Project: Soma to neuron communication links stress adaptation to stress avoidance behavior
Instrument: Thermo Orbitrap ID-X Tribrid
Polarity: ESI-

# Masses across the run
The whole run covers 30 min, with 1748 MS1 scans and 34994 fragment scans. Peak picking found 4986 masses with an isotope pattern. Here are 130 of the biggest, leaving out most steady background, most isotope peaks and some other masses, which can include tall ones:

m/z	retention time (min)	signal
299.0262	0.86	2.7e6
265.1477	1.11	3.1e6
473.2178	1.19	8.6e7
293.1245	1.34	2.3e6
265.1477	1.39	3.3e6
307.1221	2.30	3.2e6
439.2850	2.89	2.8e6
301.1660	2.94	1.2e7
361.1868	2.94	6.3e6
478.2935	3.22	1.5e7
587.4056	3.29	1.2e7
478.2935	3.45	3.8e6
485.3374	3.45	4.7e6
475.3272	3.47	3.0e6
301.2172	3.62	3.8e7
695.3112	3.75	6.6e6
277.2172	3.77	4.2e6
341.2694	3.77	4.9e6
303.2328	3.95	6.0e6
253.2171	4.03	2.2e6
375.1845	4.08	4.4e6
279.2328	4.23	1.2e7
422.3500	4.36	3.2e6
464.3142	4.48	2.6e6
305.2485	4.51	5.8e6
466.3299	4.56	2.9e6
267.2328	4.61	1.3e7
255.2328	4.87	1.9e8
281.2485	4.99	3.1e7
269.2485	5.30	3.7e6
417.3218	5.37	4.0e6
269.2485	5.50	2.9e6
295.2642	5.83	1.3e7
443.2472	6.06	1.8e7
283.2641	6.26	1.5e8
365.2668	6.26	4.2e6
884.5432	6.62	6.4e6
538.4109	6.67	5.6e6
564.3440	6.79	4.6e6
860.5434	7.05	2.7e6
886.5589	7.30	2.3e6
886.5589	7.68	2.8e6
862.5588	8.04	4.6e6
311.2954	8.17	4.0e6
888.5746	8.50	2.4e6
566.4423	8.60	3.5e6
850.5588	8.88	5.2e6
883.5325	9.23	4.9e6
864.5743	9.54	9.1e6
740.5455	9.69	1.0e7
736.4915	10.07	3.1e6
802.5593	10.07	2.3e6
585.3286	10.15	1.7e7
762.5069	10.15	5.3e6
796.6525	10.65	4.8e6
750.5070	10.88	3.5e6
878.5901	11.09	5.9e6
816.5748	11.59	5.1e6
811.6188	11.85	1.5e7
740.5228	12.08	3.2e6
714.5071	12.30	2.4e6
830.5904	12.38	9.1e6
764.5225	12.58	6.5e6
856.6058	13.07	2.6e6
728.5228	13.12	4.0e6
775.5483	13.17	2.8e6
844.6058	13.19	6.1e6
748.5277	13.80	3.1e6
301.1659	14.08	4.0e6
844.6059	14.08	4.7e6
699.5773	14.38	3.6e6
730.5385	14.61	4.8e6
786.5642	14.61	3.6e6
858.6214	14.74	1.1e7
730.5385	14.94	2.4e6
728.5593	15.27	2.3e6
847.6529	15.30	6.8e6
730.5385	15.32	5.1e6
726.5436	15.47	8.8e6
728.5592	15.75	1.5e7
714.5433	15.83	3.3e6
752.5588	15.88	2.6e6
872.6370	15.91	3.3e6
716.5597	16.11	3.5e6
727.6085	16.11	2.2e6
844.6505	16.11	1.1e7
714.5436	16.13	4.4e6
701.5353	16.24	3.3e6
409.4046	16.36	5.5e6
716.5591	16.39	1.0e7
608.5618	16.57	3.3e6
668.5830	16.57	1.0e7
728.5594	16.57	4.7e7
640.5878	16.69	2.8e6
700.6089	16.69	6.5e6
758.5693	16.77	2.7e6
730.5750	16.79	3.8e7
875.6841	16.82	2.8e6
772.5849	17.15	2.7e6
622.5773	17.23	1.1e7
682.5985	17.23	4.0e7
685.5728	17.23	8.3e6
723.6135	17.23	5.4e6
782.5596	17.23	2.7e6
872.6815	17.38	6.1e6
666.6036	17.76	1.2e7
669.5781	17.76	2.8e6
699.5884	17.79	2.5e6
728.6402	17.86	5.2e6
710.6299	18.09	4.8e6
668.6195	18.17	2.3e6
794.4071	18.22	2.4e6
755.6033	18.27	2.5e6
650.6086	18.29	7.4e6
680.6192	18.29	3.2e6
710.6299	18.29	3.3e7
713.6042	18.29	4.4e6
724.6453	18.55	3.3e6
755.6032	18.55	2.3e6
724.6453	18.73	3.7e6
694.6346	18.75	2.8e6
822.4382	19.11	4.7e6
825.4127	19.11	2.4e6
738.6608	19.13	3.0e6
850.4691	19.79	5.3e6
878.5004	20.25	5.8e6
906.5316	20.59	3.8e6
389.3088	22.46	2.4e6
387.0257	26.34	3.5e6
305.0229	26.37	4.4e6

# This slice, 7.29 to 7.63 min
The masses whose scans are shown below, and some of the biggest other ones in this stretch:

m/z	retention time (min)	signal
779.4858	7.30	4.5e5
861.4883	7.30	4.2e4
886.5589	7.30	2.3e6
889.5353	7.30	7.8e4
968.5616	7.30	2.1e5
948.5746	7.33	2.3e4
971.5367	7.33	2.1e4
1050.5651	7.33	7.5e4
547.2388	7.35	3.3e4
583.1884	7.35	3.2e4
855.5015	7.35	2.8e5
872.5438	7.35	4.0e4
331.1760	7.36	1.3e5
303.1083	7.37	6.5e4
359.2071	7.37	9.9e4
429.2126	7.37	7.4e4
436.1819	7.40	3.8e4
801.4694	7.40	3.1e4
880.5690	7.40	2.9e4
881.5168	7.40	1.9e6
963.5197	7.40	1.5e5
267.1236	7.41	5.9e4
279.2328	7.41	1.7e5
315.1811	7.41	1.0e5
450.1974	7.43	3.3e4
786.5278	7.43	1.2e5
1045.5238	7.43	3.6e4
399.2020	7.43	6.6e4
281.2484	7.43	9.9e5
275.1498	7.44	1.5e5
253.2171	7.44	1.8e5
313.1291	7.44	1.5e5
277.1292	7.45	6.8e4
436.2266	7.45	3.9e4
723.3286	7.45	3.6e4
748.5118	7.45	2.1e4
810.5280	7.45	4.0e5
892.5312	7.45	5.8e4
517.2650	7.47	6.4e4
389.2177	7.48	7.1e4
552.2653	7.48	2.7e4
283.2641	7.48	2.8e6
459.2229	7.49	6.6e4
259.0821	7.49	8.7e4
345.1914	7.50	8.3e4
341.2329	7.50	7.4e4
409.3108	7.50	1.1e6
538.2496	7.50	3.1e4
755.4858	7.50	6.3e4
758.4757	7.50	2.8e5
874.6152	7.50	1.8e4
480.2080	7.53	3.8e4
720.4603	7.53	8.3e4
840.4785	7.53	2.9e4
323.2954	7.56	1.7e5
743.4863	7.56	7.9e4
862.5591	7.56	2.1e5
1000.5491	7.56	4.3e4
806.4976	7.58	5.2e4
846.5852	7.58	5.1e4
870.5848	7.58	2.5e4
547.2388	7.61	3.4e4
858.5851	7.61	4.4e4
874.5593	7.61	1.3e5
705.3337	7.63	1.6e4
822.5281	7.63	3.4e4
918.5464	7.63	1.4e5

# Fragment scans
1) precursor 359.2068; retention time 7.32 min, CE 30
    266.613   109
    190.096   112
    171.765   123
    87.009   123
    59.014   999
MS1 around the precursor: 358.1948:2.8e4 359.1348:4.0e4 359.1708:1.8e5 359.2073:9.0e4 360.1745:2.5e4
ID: Tentative composition C18H31O7-. The spectrum may be mixed.

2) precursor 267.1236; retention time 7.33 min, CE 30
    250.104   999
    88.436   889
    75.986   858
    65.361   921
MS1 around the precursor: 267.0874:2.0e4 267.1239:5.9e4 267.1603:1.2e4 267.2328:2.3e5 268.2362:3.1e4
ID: Tentative composition C14H19O5-. Another ion of the same compound would help confirm this. The spectrum may be mixed.

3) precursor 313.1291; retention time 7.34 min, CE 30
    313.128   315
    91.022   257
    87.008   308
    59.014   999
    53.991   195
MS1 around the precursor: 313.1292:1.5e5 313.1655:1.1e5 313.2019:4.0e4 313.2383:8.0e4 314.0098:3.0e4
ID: Tentative composition C15H21O7-. This scan alone may not settle the call. The spectrum may be mixed.

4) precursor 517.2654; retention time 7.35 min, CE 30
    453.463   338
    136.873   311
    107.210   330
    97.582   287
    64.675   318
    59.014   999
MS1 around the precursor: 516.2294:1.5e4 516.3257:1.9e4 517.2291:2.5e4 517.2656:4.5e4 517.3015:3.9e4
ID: Tentative composition C25H41O11-. Another ion of the same compound would help confirm this. Some main peaks are unassigned, so the spectrum may be mixed. The spectrum may be mixed.

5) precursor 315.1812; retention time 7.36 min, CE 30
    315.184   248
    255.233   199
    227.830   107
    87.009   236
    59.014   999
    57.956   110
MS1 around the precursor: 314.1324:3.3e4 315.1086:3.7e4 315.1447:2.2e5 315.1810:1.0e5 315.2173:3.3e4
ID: Tentative composition C16H27O6-. The spectrum may be mixed.

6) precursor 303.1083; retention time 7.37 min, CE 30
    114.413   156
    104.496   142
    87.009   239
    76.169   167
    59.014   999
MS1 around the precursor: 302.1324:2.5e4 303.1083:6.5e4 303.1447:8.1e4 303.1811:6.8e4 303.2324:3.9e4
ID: Tentative composition C13H19O8-. The spectrum may be mixed.

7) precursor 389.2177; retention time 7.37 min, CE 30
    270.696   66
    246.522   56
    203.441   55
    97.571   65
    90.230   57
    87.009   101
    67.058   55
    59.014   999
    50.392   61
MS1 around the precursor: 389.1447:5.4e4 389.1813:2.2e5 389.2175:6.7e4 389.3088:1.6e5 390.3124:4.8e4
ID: Tentative composition C19H33O8-. The spectrum may be mixed.

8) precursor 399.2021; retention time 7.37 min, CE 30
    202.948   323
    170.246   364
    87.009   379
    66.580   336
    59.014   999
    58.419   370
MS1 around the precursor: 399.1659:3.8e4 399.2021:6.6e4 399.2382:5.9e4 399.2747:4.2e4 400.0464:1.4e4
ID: Composition C20H31O8-; not identified further. Some main peaks are unassigned, so the spectrum may be mixed. The spectrum may be mixed.

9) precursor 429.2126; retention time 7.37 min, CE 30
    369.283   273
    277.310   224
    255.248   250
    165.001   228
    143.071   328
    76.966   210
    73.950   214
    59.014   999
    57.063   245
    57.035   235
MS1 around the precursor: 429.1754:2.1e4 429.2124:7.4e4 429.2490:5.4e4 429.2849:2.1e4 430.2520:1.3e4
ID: Tentative composition C21H33O9-. This scan alone may not settle the call. Some main peaks are unassigned, so the spectrum may be mixed. The spectrum may be mixed.

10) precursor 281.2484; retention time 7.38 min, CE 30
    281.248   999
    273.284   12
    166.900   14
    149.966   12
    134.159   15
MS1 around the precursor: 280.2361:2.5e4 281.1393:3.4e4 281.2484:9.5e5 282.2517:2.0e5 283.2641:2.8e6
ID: Composition C18H33O2-; not identified further. May be an in-source fragment.

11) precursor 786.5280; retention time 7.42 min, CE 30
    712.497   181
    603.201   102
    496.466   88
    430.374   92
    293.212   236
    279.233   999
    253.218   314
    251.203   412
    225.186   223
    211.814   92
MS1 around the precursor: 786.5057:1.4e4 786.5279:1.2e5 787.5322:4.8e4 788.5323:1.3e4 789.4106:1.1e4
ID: C42H77NO10P-; most likely C40H74NO8P as [M+CH3COO]-. No structure assigned. Class: Glycerophospholipids.

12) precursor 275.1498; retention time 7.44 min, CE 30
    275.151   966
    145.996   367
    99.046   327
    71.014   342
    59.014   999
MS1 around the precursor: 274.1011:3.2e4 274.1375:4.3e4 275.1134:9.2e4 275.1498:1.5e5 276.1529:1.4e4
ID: Composition C13H23O6-; not identified further.

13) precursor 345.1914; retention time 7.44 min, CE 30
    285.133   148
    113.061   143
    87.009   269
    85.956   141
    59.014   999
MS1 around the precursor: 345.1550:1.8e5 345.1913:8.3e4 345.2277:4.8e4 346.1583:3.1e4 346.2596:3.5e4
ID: Composition C17H29O7-; not identified further.

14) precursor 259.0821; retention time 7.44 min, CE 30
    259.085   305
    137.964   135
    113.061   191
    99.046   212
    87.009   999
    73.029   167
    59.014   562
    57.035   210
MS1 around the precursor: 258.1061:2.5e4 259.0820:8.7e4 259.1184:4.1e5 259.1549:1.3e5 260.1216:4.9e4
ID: Composition C11H15O7-; not identified further.

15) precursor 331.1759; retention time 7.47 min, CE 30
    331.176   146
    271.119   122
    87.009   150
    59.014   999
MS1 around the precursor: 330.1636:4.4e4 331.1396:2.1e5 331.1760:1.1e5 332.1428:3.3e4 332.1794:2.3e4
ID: Composition C16H27O7-; not identified further.

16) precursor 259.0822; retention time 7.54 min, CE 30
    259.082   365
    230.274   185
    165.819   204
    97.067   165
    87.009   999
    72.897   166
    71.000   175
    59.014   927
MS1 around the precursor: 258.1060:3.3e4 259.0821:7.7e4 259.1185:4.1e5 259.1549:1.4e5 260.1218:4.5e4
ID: Composition C11H15O7-; not identified further.

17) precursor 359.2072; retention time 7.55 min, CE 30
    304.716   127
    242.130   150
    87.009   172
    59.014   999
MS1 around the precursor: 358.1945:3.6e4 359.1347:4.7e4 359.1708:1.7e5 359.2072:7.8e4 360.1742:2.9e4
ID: Composition C18H31O7-; not identified further.

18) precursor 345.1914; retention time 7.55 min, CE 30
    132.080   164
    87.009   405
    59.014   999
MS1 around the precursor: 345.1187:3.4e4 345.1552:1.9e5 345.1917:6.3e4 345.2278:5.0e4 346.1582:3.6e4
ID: Composition C17H29O7-; not identified further.

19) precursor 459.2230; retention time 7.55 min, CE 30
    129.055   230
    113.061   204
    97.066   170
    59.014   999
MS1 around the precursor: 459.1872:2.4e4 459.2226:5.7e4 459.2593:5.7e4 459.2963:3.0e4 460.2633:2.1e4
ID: Composition C22H35O10-; not identified further.

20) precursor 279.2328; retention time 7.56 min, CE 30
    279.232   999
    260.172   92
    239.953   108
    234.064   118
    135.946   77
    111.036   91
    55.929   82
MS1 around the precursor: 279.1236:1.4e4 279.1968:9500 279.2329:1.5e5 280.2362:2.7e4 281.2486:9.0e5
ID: Composition C18H31O2-; not identified further. May be an in-source fragment.

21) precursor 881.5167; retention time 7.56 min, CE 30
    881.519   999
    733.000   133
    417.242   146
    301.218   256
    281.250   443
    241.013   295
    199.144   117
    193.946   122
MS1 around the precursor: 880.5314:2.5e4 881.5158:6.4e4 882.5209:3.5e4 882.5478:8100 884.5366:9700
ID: [M-H]- of PI 18:1_20:5, C47H79O13P (rule-based lipid annotation).

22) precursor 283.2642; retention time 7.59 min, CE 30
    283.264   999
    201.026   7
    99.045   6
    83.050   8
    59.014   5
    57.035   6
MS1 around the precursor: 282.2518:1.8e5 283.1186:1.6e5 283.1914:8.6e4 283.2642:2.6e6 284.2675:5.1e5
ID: Composition C18H35O2-; not identified further. Class: Fatty Acyls. May be an in-source fragment.

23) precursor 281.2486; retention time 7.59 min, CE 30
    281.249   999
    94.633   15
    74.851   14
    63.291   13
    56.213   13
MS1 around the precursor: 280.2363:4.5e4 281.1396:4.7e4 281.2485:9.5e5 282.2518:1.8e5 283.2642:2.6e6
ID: Tentative composition C18H33O2-. This scan alone may not settle the call.

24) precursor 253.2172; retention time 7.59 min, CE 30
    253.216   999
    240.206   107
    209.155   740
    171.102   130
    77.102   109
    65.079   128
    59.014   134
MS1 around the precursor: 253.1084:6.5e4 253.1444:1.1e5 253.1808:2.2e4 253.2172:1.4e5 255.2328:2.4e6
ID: Composition C16H29O2-; not identified further. May be an in-source fragment.

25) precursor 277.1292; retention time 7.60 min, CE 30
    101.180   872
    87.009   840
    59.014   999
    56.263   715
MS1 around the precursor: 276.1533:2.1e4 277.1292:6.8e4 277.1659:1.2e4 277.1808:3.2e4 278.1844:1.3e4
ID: Tentative composition C12H21O7-.

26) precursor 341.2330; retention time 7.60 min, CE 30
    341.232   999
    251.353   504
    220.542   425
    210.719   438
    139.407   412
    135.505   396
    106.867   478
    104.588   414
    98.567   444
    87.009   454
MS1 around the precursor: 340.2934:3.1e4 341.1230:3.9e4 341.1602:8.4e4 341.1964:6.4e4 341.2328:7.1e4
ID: Composition C19H33O5-; not identified further. This scan alone may not settle the call. Some main peaks are unassigned, so the spectrum may be mixed. The spectrum may be mixed.

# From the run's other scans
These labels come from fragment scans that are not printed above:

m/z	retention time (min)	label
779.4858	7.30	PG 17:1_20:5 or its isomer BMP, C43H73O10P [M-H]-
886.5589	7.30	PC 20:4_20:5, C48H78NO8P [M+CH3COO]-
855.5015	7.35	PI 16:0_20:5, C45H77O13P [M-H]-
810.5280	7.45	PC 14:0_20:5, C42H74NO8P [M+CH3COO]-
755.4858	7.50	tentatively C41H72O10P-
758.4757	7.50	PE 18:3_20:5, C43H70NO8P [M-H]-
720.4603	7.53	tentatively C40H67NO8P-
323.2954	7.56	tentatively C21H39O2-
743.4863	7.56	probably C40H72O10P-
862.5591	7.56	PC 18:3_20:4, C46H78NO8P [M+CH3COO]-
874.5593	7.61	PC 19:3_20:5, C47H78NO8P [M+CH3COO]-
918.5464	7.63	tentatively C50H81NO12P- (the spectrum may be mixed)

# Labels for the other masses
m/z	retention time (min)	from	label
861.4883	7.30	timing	probably [M-H+CH3COONa]- of the molecule that gives 779.4858 (PG 17:1_20:5 or its isomer BMP)
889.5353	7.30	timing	probably [M+NO3]- of the molecule that gives 886.5589 (PC 20:4_20:5)
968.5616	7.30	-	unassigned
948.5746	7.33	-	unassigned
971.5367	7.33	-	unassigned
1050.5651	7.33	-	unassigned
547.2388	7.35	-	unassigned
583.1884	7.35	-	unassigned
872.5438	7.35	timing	probably [M+HCOO]- of the molecule that gives 886.5589 (PC 20:4_20:5)
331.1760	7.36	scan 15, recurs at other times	C16H27O7- (perhaps background, or a peak's tail)
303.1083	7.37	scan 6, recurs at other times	tentatively C13H19O8- (the spectrum may be mixed) (perhaps background, or a peak's tail)
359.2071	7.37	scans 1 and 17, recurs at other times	tentatively C18H31O7- (the spectrum may be mixed) (perhaps background, or a peak's tail)
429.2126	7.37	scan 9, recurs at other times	tentatively C21H33O9- (the spectrum may be mixed) (perhaps background, or a peak's tail)
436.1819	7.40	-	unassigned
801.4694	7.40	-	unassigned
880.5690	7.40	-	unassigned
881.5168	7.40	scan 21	PI 18:1_20:5, C47H79O13P [M-H]-
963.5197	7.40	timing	probably [M-H+CH3COONa]- of the molecule that gives 881.5168 (PI 18:1_20:5)
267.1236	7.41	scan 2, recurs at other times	tentatively C14H19O5- (the spectrum may be mixed) (perhaps background, or a peak's tail)
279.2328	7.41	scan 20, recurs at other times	probably C18H31O2- (perhaps background, or a peak's tail)
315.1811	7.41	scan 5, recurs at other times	tentatively C16H27O6- (the spectrum may be mixed) (perhaps background, or a peak's tail)
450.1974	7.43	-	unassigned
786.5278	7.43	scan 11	probably C40H74NO8P [M+CH3COO]-
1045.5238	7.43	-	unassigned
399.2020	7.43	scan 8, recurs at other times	probably C20H31O8- (the spectrum may be mixed) (perhaps background, or a peak's tail)
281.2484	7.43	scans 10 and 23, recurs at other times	probably C18H33O2- (perhaps background, or a peak's tail)
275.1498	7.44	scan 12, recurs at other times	C13H23O6- (perhaps background, or a peak's tail)
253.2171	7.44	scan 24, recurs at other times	C16H29O2- (perhaps background, or a peak's tail)
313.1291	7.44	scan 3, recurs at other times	tentatively C15H21O7- (the spectrum may be mixed) (perhaps background, or a peak's tail)
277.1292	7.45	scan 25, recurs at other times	tentatively C12H21O7- (perhaps background, or a peak's tail)
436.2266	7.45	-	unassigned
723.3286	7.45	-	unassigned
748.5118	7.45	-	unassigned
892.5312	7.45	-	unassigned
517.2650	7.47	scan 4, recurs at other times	tentatively C25H41O11- (the spectrum may be mixed) (perhaps background, or a peak's tail)
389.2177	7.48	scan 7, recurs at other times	tentatively C19H33O8- (the spectrum may be mixed) (perhaps background, or a peak's tail)
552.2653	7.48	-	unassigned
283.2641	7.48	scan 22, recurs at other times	C18H35O2- (perhaps background, or a peak's tail)
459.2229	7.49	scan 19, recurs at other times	C22H35O10- (perhaps background, or a peak's tail)
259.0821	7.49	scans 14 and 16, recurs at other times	C11H15O7- (perhaps background, or a peak's tail)
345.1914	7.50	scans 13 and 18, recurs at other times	C17H29O7- (perhaps background, or a peak's tail)
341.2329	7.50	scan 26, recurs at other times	probably C19H33O5- (the spectrum may be mixed) (perhaps background, or a peak's tail)
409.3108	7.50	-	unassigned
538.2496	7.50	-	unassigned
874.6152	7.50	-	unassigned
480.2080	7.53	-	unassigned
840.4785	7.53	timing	probably [M-H+CH3COONa]- of the molecule that gives 758.4757 (PE 18:3_20:5)
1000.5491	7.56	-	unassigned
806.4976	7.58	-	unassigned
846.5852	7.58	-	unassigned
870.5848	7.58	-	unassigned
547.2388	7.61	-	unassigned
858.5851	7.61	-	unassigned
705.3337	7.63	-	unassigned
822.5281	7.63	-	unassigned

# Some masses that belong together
- At 7.30 min, 3 masses probably come from one molecule, PC 20:4_20:5 (C48H78NO8P): 886.5589 [M+CH3COO]-, 872.5438 [M+HCOO]- and 889.5353 [M+NO3]-.
- At 7.30 min, 2 masses probably come from one molecule, PG 17:1_20:5 or its isomer BMP (C43H73O10P): 779.4858 [M-H]- and 861.4883 [M-H+CH3COONa]-.
- At 7.40 min, 2 masses probably come from one molecule, PI 18:1_20:5 (C47H79O13P): 881.5168 [M-H]- and 963.5197 [M-H+CH3COONa]-.
- At 7.50 min, 2 masses probably come from one molecule, PE 18:3_20:5 (C43H70NO8P): 758.4757 [M-H]- and 840.4785 [M-H+CH3COONa]-.